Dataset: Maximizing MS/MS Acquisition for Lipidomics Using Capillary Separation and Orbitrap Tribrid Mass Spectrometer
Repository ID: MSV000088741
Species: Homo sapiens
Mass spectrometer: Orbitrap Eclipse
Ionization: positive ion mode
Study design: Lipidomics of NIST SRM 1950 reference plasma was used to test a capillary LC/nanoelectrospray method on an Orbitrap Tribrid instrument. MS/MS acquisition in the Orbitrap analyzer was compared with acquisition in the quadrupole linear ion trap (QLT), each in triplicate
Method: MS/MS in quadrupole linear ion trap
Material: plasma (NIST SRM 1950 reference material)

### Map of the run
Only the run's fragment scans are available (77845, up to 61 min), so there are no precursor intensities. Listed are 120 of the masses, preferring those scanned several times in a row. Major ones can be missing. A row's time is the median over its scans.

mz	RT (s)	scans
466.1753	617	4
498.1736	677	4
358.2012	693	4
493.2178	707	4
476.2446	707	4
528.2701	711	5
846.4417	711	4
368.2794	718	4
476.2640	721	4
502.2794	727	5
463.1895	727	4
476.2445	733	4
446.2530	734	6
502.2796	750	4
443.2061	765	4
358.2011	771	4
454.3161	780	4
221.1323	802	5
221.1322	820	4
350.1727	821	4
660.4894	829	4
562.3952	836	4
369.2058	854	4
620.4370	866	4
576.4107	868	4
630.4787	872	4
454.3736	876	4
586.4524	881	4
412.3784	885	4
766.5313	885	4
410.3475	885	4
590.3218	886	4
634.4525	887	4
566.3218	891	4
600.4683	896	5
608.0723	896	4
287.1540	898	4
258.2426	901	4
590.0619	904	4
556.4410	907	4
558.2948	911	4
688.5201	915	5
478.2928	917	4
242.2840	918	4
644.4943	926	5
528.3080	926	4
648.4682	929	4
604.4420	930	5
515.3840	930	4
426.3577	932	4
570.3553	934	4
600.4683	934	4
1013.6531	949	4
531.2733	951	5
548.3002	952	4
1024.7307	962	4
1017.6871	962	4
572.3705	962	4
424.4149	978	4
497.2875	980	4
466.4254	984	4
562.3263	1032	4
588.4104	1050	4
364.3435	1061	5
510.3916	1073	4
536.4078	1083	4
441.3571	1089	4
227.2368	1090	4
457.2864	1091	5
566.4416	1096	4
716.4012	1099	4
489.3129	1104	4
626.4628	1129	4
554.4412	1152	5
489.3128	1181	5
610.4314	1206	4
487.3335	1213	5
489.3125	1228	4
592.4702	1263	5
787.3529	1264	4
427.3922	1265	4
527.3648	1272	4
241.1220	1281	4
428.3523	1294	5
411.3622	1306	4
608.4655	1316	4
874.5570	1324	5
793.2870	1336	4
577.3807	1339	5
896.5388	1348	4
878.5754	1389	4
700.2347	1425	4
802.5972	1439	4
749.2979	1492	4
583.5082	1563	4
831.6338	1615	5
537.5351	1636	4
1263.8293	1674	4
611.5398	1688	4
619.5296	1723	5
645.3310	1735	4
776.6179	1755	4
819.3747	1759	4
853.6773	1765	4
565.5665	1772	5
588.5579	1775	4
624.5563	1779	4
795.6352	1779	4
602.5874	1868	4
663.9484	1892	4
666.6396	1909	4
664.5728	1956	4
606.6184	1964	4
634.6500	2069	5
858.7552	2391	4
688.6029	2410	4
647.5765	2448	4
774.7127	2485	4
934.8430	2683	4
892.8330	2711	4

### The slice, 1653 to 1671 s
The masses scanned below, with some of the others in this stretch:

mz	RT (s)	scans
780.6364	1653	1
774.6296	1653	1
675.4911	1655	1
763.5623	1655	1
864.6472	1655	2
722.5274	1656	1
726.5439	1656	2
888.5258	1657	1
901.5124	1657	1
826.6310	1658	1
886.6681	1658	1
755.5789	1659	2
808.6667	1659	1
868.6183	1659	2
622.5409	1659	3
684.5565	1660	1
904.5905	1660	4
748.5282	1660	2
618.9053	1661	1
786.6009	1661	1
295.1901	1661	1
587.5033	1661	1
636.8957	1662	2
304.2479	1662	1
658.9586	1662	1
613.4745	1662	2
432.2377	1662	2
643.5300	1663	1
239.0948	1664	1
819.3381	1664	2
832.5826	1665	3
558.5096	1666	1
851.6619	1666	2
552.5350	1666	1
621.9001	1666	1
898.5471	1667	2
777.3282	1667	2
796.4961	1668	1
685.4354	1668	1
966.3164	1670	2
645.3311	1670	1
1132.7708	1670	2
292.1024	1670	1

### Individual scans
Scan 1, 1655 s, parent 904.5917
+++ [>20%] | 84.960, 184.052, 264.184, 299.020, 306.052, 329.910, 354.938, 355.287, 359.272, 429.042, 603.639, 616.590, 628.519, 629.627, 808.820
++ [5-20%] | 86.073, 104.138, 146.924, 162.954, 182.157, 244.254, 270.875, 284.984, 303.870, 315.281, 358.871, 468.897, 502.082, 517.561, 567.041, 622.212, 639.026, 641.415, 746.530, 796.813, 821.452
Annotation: Tentative composition C47H87NO13P+.

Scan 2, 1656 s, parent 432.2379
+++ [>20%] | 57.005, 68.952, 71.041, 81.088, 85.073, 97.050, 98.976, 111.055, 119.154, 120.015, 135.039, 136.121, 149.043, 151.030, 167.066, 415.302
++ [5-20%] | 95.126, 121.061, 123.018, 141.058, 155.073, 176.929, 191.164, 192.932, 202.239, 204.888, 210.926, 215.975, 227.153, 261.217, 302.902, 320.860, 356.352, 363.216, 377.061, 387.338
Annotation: No confident formula. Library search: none.

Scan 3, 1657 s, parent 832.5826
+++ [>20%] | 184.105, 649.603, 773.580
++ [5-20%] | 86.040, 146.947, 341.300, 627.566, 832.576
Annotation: Ion C46H84NNaO8P+, likely [M+Na]+ of C46H84NO8P; structure open. This scan alone may not settle the call.
Peak assignments:
- 146.947: C3O5P+
- 627.566: C40H76NaO3+
- 773.580: C45H83NaO6P+ loss of CHNO2
- 832.576: C46H84NNaO8P+ (precursor)

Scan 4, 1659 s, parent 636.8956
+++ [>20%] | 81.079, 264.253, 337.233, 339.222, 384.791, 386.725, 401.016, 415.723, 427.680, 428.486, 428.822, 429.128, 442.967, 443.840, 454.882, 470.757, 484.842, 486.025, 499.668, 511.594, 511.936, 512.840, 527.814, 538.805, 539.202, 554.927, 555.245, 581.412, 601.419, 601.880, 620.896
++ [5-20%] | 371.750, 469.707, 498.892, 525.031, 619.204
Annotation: Likely inorganic or metal-containing ion.

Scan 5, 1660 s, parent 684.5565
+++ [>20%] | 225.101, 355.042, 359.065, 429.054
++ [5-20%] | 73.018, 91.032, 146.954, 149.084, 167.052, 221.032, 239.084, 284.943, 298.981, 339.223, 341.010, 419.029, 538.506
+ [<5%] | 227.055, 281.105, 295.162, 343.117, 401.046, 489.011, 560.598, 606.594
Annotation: Tentative composition C43H74NO5+. This scan alone may not settle the call. Some main peaks are unassigned, so the spectrum may be mixed.

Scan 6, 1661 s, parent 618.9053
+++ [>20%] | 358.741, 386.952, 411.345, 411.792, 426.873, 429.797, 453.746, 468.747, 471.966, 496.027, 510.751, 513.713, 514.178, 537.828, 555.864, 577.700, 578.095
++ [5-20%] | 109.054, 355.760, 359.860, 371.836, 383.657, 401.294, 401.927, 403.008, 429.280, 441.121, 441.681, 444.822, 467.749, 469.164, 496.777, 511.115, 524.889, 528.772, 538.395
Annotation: Likely inorganic or metal-containing ion.

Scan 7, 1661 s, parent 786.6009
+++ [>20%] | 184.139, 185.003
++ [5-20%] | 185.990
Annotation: Tentative composition C44H85NO8P+.

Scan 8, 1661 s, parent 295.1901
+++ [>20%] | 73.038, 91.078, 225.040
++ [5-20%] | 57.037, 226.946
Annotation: Likely siloxane background ion.

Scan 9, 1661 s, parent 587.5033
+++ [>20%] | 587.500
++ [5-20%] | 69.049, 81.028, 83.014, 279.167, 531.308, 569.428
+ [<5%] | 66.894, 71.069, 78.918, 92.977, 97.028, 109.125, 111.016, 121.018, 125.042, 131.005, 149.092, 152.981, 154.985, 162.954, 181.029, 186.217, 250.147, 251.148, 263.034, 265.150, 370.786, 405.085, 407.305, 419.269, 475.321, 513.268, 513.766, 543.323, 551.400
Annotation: No confident formula. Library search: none.

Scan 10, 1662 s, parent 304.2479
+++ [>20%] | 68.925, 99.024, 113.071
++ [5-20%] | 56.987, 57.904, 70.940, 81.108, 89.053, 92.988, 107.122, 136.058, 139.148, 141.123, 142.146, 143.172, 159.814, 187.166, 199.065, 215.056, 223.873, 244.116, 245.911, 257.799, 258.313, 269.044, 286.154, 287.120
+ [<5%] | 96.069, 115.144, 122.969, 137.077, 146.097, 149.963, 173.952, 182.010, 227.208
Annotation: No confident formula. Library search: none.

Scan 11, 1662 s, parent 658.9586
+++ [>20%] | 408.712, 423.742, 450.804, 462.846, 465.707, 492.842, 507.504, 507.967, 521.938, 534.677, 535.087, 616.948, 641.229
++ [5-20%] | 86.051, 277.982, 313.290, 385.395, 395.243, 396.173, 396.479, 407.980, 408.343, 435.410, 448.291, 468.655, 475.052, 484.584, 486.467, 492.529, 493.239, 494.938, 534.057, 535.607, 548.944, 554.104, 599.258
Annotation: Likely inorganic or metal-containing ion.

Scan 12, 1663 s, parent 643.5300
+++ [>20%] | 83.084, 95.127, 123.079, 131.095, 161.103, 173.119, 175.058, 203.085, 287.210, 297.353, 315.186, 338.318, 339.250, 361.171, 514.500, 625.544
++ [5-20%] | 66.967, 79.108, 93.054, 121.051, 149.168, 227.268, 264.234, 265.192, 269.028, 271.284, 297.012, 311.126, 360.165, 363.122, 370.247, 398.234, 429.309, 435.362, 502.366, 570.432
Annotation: Tentative composition C41H71O5+. Another ion of the same compound would help confirm this.

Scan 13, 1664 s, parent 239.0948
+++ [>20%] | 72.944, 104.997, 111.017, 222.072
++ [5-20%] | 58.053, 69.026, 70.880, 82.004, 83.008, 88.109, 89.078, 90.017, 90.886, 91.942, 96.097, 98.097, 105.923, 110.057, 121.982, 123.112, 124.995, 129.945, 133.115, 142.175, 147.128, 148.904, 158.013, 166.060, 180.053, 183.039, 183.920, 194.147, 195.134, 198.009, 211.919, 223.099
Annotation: No confident formula. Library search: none.

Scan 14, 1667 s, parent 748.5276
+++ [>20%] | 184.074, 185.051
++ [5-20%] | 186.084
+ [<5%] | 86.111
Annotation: Formula only (level 4): ion C43H75NO7P+; adduct uncertain.

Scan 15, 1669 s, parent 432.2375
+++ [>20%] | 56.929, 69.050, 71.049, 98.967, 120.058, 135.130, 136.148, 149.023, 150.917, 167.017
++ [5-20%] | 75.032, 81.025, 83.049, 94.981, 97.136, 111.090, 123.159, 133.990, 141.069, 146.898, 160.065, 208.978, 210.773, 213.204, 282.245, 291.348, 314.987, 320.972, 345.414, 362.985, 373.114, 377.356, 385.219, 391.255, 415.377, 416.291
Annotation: No confident formula. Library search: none.

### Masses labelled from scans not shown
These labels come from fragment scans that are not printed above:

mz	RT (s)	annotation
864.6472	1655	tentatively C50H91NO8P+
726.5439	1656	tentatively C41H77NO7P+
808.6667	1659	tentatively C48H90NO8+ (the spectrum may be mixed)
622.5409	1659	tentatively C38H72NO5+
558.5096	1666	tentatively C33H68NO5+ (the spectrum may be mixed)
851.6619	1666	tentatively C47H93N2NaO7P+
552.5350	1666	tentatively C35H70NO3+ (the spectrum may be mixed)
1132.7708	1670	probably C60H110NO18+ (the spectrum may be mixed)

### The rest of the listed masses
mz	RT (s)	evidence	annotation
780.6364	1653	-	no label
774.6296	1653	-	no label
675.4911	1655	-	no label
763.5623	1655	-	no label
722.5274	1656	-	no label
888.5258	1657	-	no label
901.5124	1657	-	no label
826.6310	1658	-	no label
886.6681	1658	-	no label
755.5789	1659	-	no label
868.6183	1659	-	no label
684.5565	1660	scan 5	tentatively C43H74NO5+ (the spectrum may be mixed)
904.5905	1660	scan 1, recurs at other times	tentatively C47H87NO13P+ (perhaps background, or a peak's tail)
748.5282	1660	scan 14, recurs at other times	C43H75NO7P+ (perhaps background, or a peak's tail)
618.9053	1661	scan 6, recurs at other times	probably an inorganic or metal-containing ion (perhaps background, or a peak's tail)
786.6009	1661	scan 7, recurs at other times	tentatively C44H85NO8P+ (perhaps background, or a peak's tail)
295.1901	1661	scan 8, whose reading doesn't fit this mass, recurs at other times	no label (perhaps background, or a peak's tail)
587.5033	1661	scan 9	no label
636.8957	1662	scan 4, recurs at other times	probably an inorganic or metal-containing ion (perhaps background, or a peak's tail)
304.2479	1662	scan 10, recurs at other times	no label (perhaps background, or a peak's tail)
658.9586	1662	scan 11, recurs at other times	probably an inorganic or metal-containing ion (perhaps background, or a peak's tail)
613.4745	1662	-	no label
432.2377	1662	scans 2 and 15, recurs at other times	no label (perhaps background, or a peak's tail)
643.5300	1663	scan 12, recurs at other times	tentatively C41H71O5+ (perhaps background, or a peak's tail)
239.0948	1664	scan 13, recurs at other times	no label (perhaps background, or a peak's tail)
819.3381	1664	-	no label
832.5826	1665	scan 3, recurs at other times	probably C46H84NO8P [M+Na]+ (perhaps background, or a peak's tail)
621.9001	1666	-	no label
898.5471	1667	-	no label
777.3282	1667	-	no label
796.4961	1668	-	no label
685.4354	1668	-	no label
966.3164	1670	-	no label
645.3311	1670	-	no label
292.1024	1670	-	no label